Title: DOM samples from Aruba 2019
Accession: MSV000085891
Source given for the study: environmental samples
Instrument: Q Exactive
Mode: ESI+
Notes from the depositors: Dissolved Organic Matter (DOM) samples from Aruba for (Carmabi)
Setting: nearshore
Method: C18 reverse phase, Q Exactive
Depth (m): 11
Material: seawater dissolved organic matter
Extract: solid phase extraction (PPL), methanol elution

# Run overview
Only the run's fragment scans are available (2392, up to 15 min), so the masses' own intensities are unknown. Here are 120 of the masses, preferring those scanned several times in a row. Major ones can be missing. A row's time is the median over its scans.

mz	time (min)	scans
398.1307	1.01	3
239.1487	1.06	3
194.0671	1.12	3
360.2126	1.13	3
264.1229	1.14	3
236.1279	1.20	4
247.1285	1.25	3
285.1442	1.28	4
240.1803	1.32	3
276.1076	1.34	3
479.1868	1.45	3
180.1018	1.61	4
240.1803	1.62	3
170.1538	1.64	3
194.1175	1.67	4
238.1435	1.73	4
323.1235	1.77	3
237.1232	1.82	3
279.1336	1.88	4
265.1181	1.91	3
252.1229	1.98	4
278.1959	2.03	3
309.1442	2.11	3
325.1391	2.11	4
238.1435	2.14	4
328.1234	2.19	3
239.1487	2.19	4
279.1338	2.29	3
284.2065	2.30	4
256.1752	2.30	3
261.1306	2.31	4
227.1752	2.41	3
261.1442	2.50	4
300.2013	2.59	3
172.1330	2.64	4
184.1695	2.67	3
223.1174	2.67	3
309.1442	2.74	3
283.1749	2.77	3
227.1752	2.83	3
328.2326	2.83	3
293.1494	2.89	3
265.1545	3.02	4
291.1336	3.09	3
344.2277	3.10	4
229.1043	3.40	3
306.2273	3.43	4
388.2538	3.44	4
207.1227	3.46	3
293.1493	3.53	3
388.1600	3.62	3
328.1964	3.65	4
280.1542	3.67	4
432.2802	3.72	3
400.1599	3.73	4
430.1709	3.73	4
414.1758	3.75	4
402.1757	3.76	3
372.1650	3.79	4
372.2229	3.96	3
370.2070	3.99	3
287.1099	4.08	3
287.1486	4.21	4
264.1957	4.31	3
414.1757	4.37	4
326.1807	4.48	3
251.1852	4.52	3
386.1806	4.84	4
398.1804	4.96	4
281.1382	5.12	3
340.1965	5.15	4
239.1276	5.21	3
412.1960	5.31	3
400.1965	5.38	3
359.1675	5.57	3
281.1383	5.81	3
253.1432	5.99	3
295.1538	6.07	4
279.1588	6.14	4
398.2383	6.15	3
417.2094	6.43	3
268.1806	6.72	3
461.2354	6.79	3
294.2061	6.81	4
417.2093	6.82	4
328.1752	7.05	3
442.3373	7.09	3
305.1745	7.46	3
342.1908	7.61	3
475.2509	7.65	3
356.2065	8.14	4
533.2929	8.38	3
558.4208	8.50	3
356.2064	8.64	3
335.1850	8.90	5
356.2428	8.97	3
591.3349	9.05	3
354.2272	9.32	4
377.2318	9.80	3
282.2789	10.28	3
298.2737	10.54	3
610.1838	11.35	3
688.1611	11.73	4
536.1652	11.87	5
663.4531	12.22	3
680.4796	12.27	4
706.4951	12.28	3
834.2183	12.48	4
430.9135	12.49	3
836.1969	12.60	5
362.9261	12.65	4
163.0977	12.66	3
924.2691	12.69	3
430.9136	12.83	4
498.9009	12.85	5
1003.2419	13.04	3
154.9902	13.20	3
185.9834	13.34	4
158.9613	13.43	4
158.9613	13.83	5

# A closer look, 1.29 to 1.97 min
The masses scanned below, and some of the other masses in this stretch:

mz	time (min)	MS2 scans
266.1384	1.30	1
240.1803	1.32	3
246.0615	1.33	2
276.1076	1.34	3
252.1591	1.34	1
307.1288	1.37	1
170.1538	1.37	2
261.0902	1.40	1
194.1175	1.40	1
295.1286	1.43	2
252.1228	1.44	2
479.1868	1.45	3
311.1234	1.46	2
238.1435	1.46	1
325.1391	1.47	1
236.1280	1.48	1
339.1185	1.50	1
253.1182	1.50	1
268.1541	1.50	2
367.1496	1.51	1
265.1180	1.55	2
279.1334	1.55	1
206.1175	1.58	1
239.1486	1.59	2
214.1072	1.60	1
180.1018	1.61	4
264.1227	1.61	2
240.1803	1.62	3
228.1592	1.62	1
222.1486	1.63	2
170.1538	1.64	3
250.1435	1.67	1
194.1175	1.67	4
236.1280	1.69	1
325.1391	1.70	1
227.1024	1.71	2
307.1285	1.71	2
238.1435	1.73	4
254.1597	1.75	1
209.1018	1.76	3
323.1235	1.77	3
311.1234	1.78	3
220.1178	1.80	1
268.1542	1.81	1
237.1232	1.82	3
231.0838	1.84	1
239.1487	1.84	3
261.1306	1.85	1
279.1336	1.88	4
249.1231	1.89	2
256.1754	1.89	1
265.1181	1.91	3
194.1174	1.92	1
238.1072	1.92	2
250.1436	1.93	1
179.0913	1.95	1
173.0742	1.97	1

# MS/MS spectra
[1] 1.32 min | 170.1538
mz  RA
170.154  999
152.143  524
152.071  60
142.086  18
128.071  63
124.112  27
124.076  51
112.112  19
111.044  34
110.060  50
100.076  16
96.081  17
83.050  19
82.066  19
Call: Likely formula C10H19NO ([M+H]+, ion C10H20NO+). Estimated probability 0.88.
Assigned peaks:
- 170.154 C10H20NO+ precursor
- 152.143 C10H18N+ (loss of H2O)
- 124.112 C8H14N+ (loss of C2H6O)

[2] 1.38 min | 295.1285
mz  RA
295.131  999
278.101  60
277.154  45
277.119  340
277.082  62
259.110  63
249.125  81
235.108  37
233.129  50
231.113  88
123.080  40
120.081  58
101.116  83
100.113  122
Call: Ion formula C14H19N2O5+; adduct and structure open. Estimated probability 1.00.
Assigned peaks:
- 295.131 C14H19N2O5+ precursor
- 277.119 C14H17N2O4+ (loss of H2O)
- 249.125 C13H17N2O3+ (loss of CH2O2)
- 235.108 C12H15N2O3+ (loss of C2H4O2)
- 233.129 C13H17N2O2+ (loss of CH2O3)
- 231.113 C13H15N2O2+ (loss of CH2O2 + H2O)
- 123.080 C8H11O+
- 120.081 C8H10N+
- 100.113 C6H14N+

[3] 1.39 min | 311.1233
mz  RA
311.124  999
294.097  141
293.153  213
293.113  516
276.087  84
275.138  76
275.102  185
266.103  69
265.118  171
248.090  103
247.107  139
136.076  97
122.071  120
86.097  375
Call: Ion formula C14H19N2O6+; adduct and structure open. Estimated probability 1.00.
Assigned peaks:
- 311.124 C14H19N2O6+ precursor
- 294.097 C14H16NO6+ (loss of NH3)
- 293.113 C14H17N2O5+ (loss of H2O)
- 276.087 C14H14NO5+ (loss of H2O + NH3)
- 266.103 C13H16NO5+ (loss of CH3NO)
- 265.118 C13H17N2O4+ (loss of CH2O2)
- 136.076 C8H10NO+
- 86.097 C5H12N+

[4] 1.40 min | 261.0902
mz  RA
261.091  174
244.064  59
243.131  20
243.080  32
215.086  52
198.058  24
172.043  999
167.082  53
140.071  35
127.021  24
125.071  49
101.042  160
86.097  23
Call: Likely formula C10H16N2O4S ([M+H]+, ion C10H17N2O4S+). Estimated probability 0.92.
Assigned peaks:
- 261.091 C10H17N2O4S+ precursor
- 244.064 C10H14NO4S+ (loss of NH3)
- 215.086 C9H15N2O2S+ (loss of CH2O2)
- 172.043 C7H10NO2S+ (loss of C3H7NO2)
- 167.082 C8H11N2O2+ (loss of C2H6O2S)
- 125.071 C6H9N2O+
- 101.042 C5H9S+

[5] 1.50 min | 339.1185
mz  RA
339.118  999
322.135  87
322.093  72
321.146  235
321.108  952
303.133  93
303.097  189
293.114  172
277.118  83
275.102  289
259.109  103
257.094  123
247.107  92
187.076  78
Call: Likely formula C15H18N2O7 ([M+H]+, ion C15H19N2O7+). Estimated probability 0.85.
Assigned peaks:
- 339.118 C15H19N2O7+ precursor
- 322.093 C15H16NO7+ (loss of NH3)
- 321.108 C15H17N2O6+ (loss of H2O)
- 293.114 C14H17N2O5+ (loss of CH2O2)
- 277.118 C14H17N2O4+ (loss of CH2O3)
- 275.102 C14H15N2O4+ (loss of CH2O2 + H2O)
- 259.109 C14H15N2O3+ (loss of CH4O4)
- 247.107 C13H15N2O3+ (loss of C2H4O4)
- 187.076 C12H11O2+

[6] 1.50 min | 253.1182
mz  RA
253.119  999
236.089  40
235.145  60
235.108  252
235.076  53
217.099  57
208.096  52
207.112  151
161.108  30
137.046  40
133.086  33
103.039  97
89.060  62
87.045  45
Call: Likely formula C12H16N2O4 ([M+H]+, ion C12H17N2O4+). Estimated probability 0.82.
Chance of each structure for C12H16N2O4 [M+H]+:
- 3-ethyl-2,5-pyrazinedipropanoic acid, CCc1nc(CCC(=O)O)cnc1CCC(=O)O (0.10)
- not listed (0.90)
Assigned peaks:
- 253.119 C12H17N2O4+ precursor
- 235.108 C12H15N2O3+ (loss of H2O)
- 208.096 C11H14NO3+ (loss of CH3NO)
- 207.112 C11H15N2O2+ (loss of CH2O2)
- 161.108 C10H13N2+ (loss of C2H4O4)
- 133.086 C6H13O3+
- 103.039 C4H7O3+
- 89.060 C4H9O2+
- 87.045 C4H7O2+

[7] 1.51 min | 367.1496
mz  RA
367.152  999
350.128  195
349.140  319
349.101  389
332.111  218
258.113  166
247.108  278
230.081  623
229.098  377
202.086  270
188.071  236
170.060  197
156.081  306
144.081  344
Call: [M+H]+ of C17H22N2O7; best candidate, uncertain: Tryptophan 2-C-mannoside, NC(Cc1c(C2OC(CO)C(O)C(O)C2O)[nH]c2ccccc12)C(=O)O. Estimated probability 0.57.
Chance of each structure for C17H22N2O7 [M+H]+:
- Tryptophan 2-C-mannoside, NC(Cc1c(C2OC(CO)C(O)C(O)C2O)[nH]c2ccccc12)C(=O)O (0.57)
- O=C(O)C1Cc2c([nH]c3ccccc23)C(C(O)C(O)C(O)C(O)CO)N1 (0.10)
- 1-beta-D-Glucopyranosyl-L-tryptophan, NC(Cc1cn(C2OC(CO)C(O)C(O)C2O)c2ccccc12)C(=O)O (0.06)
- not listed (0.27)
Assigned peaks:
- 367.152 C17H23N2O7+ precursor
- 349.140 C17H21N2O6+ (loss of H2O)
- 258.113 C15H16NO3+
- 247.108 C13H15N2O3+
- 230.081 C13H12NO3+
- 229.098 C13H13N2O2+
- 202.086 C12H12NO2+
- 188.071 C11H10NO2+
- 170.060 C11H8NO+
- 156.081 C11H10N+
- 144.081 C10H10N+

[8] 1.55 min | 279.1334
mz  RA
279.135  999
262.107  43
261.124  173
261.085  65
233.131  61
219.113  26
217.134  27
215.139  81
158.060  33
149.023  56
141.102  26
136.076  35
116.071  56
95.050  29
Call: Ion formula C14H19N2O4+; adduct and structure open. Estimated probability 0.95.
Assigned peaks:
- 279.135 C14H19N2O4+ precursor
- 262.107 C14H16NO4+ (loss of NH3)
- 261.124 C14H17N2O3+ (loss of H2O)
- 219.113 C12H15N2O2+ (loss of C2H4O2)
- 217.134 C13H17N2O+ (loss of CH2O3)
- 158.060 C10H8NO+
- 149.023 C8H5O3+
- 141.102 C7H13N2O+
- 136.076 C8H10NO+
- 116.071 C5H10NO2+
- 95.050 C6H7O+

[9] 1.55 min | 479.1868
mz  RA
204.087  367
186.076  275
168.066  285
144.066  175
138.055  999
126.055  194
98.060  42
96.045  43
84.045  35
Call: Likely (NAG)(NAM)-None, CC(=O)NC1C(OC2C(CO)OC(O)C(NC(C)=O)C2OC(C)C(=O)O)OC(CO)C(O)C1O or a close isomer (C19H32N2O13, [M+H-H2O]+). Estimated probability 0.82. Class: Organooxygen compounds.
Chance of each structure:
- (NAG)(NAM)-None, CC(=O)NC1C(OC2C(CO)OC(O)C(NC(C)=O)C2OC(C)C(=O)O)OC(CO)C(O)C1O as [M+H-H2O]+ (0.48)
- (NAG)(anNAM)-None, CC(=O)NC1C(OC2C3COC(O3)C(NC(C)=O)C2OC(C)C(=O)O)OC(CO)C(O)C1O as [M+H]+ (0.07)
- beta-MurNAc-(1->4)-GlcpNAc, CC(=O)NC1C(O)OC(CO)C(OC2OC(CO)C(O)C(OC(C)C(=O)O)C2NC(C)=O)C1O as [M+H-H2O]+ (0.07)
- CC(=O)NC1C(OC(=O)C(C)OC2C(O)C(CO)OC(O)C2NC(C)=O)OC(CO)C(O)C1O as [M+H-H2O]+ (0.03)
- not listed (0.35)
Assigned peaks:
- 204.087 C8H14NO5+
- 186.076 C8H12NO4+
- 168.066 C8H10NO3+
- 144.066 C6H10NO3+
- 138.055 C7H8NO2+
- 126.055 C6H8NO2+
- 98.060 C5H8NO+
- 96.045 C5H6NO+

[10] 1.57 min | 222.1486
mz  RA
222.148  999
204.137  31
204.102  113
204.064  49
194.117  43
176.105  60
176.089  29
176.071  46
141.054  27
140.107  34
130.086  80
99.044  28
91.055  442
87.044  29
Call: Ion formula C13H20NO2+; adduct and structure open. A better scan would help confirm this. Estimated probability 0.98.
Assigned peaks:
- 222.148 C13H20NO2+ precursor
- 194.117 C11H16NO2+ (loss of C2H4)
- 140.107 C8H14NO+ (loss of C5H6O)
- 130.086 C6H12NO2+ (loss of C7H8)
- 99.044 C5H7O2+
- 91.055 C7H7+
- 87.044 C4H7O2+

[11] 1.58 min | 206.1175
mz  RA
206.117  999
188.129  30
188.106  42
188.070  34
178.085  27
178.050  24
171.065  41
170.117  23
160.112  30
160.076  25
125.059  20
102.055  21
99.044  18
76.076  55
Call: Ion formula C12H16NO2+; adduct and structure open. Estimated probability 0.98.
Assigned peaks:
- 206.117 C12H16NO2+ precursor
- 160.112 C11H14N+ (loss of CH2O2)
- 160.076 C10H10NO+ (loss of C2H6O)
- 125.059 C7H9O2+ (loss of C5H7N)
- 102.055 C4H8NO2+
- 99.044 C5H7O2+
- 76.076 C3H10NO+

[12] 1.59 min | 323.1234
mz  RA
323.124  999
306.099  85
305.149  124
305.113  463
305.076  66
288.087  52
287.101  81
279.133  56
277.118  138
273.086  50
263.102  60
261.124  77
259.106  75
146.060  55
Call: Ion formula C15H19N2O6+; adduct and structure open. Estimated probability 0.99.
Assigned peaks:
- 323.124 C15H19N2O6+ precursor
- 305.113 C15H17N2O5+ (loss of H2O)
- 288.087 C15H14NO5+ (loss of H2O + NH3)
- 277.118 C14H17N2O4+ (loss of CH2O2)
- 263.102 C13H15N2O4+ (loss of C2H4O2)
- 261.124 C14H17N2O3+ (loss of CH2O3)
- 259.106 C11H17NO6+•
- 146.060 C9H8NO+

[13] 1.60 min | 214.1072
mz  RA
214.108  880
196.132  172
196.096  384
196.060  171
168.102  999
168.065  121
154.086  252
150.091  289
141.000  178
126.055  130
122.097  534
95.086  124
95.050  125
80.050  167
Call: C10H15NO4, [M+H]+: kainic acid or an isomer (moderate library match). C=C(C)C1CNC(C(=O)O)C1CC(=O)O. Belongs to Organic acids and derivatives / Carboxylic acids and derivatives.
Assigned peaks:
- 214.108 C10H16NO4+ precursor
- 196.096 C10H14NO3+ (loss of H2O)
- 168.102 C9H14NO2+ (loss of CH2O2)
- 154.086 C8H12NO2+ (loss of C2H4O2)
- 150.091 C9H12NO+ (loss of CH2O2 + H2O)
- 126.055 C6H8NO2+ (loss of C4H8O2)
- 122.097 C8H12N+ (loss of C2H4O4)
- 95.086 C7H11+
- 95.050 C6H7O+
- 80.050 C5H6N+

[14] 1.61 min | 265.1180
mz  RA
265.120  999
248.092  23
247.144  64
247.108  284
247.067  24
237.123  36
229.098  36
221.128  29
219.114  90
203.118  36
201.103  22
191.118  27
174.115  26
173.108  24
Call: Ion formula probably C13H17N2O4+. Estimated probability 0.75.
Assigned peaks:
- 265.120 C13H17N2O4+ precursor
- 248.092 C13H14NO4+ (loss of NH3)
- 247.108 C13H15N2O3+ (loss of H2O)
- 237.123 C12H17N2O3+ (loss of CO)
- 229.098 C13H13N2O2+ (loss of 2 H2O)
- 219.114 C12H15N2O2+ (loss of CH2O2)
- 203.118 C12H15N2O+ (loss of CH2O3)
- 201.103 C12H13N2O+ (loss of CH2O2 + H2O)
- 191.118 C11H15N2O+ (loss of C2H2O3)
- 173.108 C11H13N2+ (loss of C2H4O4)

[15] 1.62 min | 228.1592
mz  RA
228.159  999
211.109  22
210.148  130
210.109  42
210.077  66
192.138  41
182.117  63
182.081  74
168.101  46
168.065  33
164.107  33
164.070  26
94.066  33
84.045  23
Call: Ion formula C12H22NO3+; adduct and structure open. Estimated probability 0.98.
Assigned peaks:
- 228.159 C12H22NO3+ precursor
- 210.148 C12H20NO2+ (loss of H2O)
- 192.138 C12H18NO+ (loss of 2 H2O)
- 168.101 C9H14NO2+ (loss of C3H8O)
- 164.107 C10H14NO+
- 94.066 C6H8N+
- 84.045 C4H6NO+

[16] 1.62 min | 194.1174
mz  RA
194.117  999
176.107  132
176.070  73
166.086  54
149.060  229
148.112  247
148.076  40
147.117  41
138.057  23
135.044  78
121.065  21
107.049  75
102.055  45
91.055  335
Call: Ion formula C11H16NO2+; adduct and structure open. Estimated probability 1.00.
Assigned peaks:
- 194.117 C11H16NO2+ precursor
- 176.107 C11H14NO+ (loss of H2O)
- 166.086 C9H12NO2+ (loss of C2H4)
- 149.060 C9H9O2+ (loss of C2H7N)
- 148.112 C10H14N+ (loss of CH2O2)
- 148.076 C9H10NO+ (loss of C2H6O)
- 135.044 C8H7O2+ (loss of C3H9N)
- 121.065 C8H9O+ (loss of C3H7NO)
- 107.049 C7H7O+ (loss of C4H9NO)
- 102.055 C4H8NO2+ (loss of C7H8)
- 91.055 C7H7+

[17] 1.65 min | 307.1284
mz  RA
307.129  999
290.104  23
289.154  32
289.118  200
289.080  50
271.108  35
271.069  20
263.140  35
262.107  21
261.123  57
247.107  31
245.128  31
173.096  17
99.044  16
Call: Ion formula C15H19N2O5+; adduct and structure open. Estimated probability 1.00.
Assigned peaks:
- 307.129 C15H19N2O5+ precursor
- 289.118 C15H17N2O4+ (loss of H2O)
- 271.108 C15H15N2O3+ (loss of 2 H2O)
- 263.140 C14H19N2O3+ (loss of CO2)
- 262.107 C14H16NO4+ (loss of CH3NO)
- 261.123 C14H17N2O3+ (loss of CH2O2)
- 247.107 C13H15N2O3+ (loss of C2H4O2)
- 245.128 C14H17N2O2+ (loss of CH2O3)
- 173.096 C12H13O+
- 99.044 C5H7O2+

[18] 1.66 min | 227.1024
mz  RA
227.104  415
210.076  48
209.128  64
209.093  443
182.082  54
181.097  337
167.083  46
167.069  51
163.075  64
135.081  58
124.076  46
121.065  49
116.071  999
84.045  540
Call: Likely formula C10H14N2O4 ([M+H]+, ion C10H15N2O4+). Estimated probability 0.84. Class: Carboxylic acids and derivatives.
Assigned peaks:
- 227.104 C10H15N2O4+ precursor
- 210.076 C10H12NO4+ (loss of NH3)
- 209.093 C10H13N2O3+ (loss of H2O)
- 182.082 C9H12NO3+ (loss of CH3NO)
- 181.097 C9H13N2O2+ (loss of CH2O2)
- 167.083 C8H11N2O2+ (loss of C2H4O2)
- 135.081 C9H11O+ (loss of CH4N2O3)
- 124.076 C7H10NO+
- 121.065 C8H9O+
- 116.071 C5H10NO2+
- 84.045 C4H6NO+

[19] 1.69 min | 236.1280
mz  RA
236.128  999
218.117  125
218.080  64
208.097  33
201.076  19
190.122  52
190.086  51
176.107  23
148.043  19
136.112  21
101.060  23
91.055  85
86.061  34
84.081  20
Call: Ion formula C13H18NO3+; adduct and structure open. Estimated probability 1.00.
Assigned peaks:
- 236.128 C13H18NO3+ precursor
- 218.117 C13H16NO2+ (loss of H2O)
- 208.097 C11H14NO3+ (loss of C2H4)
- 190.122 C12H16NO+ (loss of CH2O2)
- 190.086 C11H12NO2+ (loss of C2H6O)
- 176.107 C11H14NO+ (loss of C2H4O2)
- 136.112 C9H14N+
- 101.060 C5H9O2+
- 91.055 C7H7+
- 86.061 C4H8NO+
- 84.081 C5H10N+

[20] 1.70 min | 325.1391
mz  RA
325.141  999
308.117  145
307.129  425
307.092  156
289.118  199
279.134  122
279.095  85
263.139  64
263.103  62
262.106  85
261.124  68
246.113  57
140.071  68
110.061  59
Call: Ion formula C15H21N2O6+; adduct and structure open. Estimated probability 0.99.
Assigned peaks:
- 325.141 C15H21N2O6+ precursor
- 307.129 C15H19N2O5+ (loss of H2O)
- 279.134 C14H19N2O4+ (loss of CH2O2)
- 263.139 C14H19N2O3+ (loss of CH2O3)
- 263.103 C13H15N2O4+ (loss of C2H6O2)
- 261.124 C14H17N2O3+ (loss of CH2O2 + H2O)
- 246.113 C14H16NO3+ (loss of CH5NO3)
- 140.071 C7H10NO2+
- 110.061 C6H8NO+

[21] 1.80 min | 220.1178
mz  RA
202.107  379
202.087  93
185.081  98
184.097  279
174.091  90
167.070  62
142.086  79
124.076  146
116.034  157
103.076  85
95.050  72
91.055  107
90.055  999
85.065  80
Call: Ion formula C9H18NO5+; adduct and structure open. Estimated probability 1.00. Class: Organooxygen compounds.
Assigned peaks:
- 202.107 C9H16NO4+ (loss of H2O)
- 185.081 C9H13O4+ (loss of H2O + NH3)
- 184.097 C9H14NO3+ (loss of 2 H2O)
- 167.070 C9H11O3+ (loss of 2 H2O + NH3)
- 142.086 C7H12NO2+ (loss of C2H6O3)
- 124.076 C7H10NO+
- 116.034 C4H6NO3+
- 103.076 C5H11O2+
- 95.050 C6H7O+
- 91.055 C7H7+
- 90.055 C3H8NO2+
- 85.065 C5H9O+

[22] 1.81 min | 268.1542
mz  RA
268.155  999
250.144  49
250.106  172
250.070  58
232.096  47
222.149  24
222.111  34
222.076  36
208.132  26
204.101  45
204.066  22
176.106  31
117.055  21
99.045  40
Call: Ion formula C14H22NO4+; adduct and structure open. A better scan would help confirm this.

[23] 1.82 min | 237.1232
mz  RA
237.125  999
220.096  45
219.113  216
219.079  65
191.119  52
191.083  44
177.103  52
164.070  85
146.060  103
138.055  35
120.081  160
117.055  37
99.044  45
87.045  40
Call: Likely formula C12H16N2O3 ([M+H]+, ion C12H17N2O3+). Estimated probability 0.82.
Assigned peaks:
- 237.125 C12H17N2O3+ precursor
- 219.113 C12H15N2O2+ (loss of H2O)
- 191.119 C11H15N2O+ (loss of CH2O2)
- 177.103 C10H13N2O+ (loss of C2H4O2)
- 164.070 C9H10NO2+ (loss of C3H7NO)
- 146.060 C9H8NO+ (loss of C3H9NO2)
- 138.055 C7H8NO2+ (loss of C5H9NO)
- 120.081 C8H10N+
- 117.055 C5H9O3+
- 99.044 C5H7O2+
- 87.045 C4H7O2+

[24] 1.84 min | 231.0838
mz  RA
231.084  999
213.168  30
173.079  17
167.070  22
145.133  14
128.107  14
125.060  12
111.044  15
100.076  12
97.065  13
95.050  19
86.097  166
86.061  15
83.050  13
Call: Low-mass fragments fit 100.076 C5H10NO+, 95.050 C6H7O+.

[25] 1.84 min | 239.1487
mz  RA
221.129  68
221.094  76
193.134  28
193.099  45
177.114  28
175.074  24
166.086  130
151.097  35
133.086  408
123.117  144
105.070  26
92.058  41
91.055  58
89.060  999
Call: Tentatively pentaethylene glycol, OCCOCCOCCOCCOCCO or a related isomer (C10H22O6, [M+H]+). Estimated probability 0.58.
Chance of each structure for C10H22O6 [M+H]+:
- pentaethylene glycol, OCCOCCOCCOCCOCCO (0.43)
- not listed (0.57)
Assigned peaks:
- 133.086 C6H13O3+
- 123.117 C9H15+
- 91.055 C7H7+
- 89.060 C4H9O2+

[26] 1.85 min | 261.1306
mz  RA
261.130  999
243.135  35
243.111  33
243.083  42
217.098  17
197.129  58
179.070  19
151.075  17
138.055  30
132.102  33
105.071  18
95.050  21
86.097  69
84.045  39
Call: Comes out with scan 25, and the two masses fit one molecule, C10H22O6, as [M+H]+ there and [M+Na]+ here. Without that clue: Low-mass fragments fit 138.055 C7H8NO2+, 132.102 C6H14NO2+, 95.050 C6H7O+.

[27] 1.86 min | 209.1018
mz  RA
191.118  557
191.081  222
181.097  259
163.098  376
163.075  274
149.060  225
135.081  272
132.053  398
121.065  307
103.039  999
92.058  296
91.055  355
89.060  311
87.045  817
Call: Ion formula C8H17O6+; adduct and structure open.

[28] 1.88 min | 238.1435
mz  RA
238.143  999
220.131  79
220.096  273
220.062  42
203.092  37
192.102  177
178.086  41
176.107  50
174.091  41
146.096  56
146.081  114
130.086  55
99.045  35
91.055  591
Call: Likely formula C13H19NO3 ([M+H]+, ion C13H20NO3+). Estimated probability 0.92.
Assigned peaks:
- 238.143 C13H20NO3+ precursor
- 192.102 C11H14NO2+ (loss of C2H6O)
- 178.086 C10H12NO2+ (loss of C3H8O)
- 176.107 C11H14NO+ (loss of C2H6O2)
- 174.091 C11H12NO+
- 146.096 C10H12N+ (loss of C3H8O3)
- 146.081 C6H12NO3+ (loss of C7H8)
- 130.086 C6H12NO2+
- 99.045 C5H7O2+
- 91.055 C7H7+

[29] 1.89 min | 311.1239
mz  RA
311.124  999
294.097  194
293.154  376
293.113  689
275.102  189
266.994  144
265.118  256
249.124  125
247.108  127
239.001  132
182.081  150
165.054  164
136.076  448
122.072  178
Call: Likely formula C14H18N2O6 ([M+H]+, ion C14H19N2O6+). Estimated probability 0.72.
Assigned peaks:
- 311.124 C14H19N2O6+ precursor
- 294.097 C14H16NO6+ (loss of NH3)
- 293.113 C14H17N2O5+ (loss of H2O)
- 265.118 C13H17N2O4+ (loss of CH2O2)
- 249.124 C13H17N2O3+ (loss of CH2O3)
- 247.108 C13H15N2O3+ (loss of CH2O2 + H2O)
- 182.081 C9H12NO3+
- 165.054 C9H9O3+
- 136.076 C8H10NO+

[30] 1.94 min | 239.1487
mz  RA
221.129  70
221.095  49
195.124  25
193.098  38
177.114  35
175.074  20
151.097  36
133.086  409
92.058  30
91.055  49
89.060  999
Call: [M+H]+ of C10H22O6, probably pentaethylene glycol, OCCOCCOCCOCCOCCO. Estimated probability 0.82. Class: Organooxygen compounds.
Chance of each structure for C10H22O6 [M+H]+:
- pentaethylene glycol, OCCOCCOCCOCCOCCO (0.82)
- not listed (0.18)
Assigned peaks:
- 133.086 C6H13O3+ from *CCOCCOCCO
- 91.055 C7H7+
- 89.060 C4H9O2+ from *CCOCCO

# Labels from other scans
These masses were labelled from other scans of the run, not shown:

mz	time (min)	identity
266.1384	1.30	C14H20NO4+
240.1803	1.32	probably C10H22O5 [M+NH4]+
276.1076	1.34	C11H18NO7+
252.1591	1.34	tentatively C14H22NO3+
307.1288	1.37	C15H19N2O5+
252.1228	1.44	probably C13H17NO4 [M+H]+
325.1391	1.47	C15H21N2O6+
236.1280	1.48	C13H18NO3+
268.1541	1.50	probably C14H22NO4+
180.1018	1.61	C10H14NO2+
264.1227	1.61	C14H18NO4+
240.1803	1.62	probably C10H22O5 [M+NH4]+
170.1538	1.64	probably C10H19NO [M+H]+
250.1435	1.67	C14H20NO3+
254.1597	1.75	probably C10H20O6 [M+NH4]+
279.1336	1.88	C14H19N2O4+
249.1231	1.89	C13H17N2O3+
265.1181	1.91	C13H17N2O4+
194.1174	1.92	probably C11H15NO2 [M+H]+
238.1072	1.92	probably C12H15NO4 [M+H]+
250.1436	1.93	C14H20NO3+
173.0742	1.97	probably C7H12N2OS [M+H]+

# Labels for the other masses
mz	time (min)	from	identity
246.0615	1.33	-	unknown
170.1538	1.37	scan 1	probably C10H19NO [M+H]+
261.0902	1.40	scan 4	probably C10H16N2O4S [M+H]+
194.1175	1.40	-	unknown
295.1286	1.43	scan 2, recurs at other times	C14H19N2O5+ (perhaps background, or a peak's tail)
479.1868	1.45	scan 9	likely (NAG)(NAM)-None or an isomer, C19H32N2O13 [M+H-H2O]+
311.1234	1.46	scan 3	C14H19N2O6+
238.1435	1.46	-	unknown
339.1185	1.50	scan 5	probably C15H18N2O7 [M+H]+
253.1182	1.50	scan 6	probably C12H16N2O4 [M+H]+
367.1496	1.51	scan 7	tentatively Tryptophan 2-C-mannoside, C17H22N2O7 [M+H]+
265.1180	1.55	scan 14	tentatively C13H17N2O4+
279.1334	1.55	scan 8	C14H19N2O4+
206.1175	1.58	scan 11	C12H16NO2+
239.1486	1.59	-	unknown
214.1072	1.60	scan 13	tentatively kainic acid or an isomer, C10H15NO4 [M+H]+
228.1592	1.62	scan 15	C12H22NO3+
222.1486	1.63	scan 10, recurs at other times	probably C13H20NO2+ (perhaps background, or a peak's tail)
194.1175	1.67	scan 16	C11H16NO2+
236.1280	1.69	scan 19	C13H18NO3+
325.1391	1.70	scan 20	C15H21N2O6+
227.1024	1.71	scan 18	probably C10H14N2O4 [M+H]+
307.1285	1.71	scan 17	C15H19N2O5+
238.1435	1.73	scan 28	probably C13H19NO3 [M+H]+
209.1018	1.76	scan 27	probably C8H17O6+
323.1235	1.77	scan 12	C15H19N2O6+
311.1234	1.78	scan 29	probably C14H18N2O6 [M+H]+
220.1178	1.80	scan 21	C9H18NO5+
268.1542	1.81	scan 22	probably C14H22NO4+
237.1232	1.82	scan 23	probably C12H16N2O3 [M+H]+
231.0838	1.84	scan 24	unknown
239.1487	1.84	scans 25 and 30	likely pentaethylene glycol, C10H22O6 [M+H]+, usually a lab contaminant
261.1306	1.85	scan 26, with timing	probably [M+Na]+ of the molecule that gives 239.1487 (likely pentaethylene glycol), usually a lab contaminant
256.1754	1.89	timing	probably [M+NH4]+ of the molecule that gives 239.1487 (likely pentaethylene glycol), usually a lab contaminant
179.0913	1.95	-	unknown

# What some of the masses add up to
- At 1.84 min, 3 masses probably come from one molecule, likely pentaethylene glycol (C10H22O6), usually a lab contaminant: 239.1487 [M+H]+, 261.1306 [M+Na]+ and 256.1754 [M+NH4]+.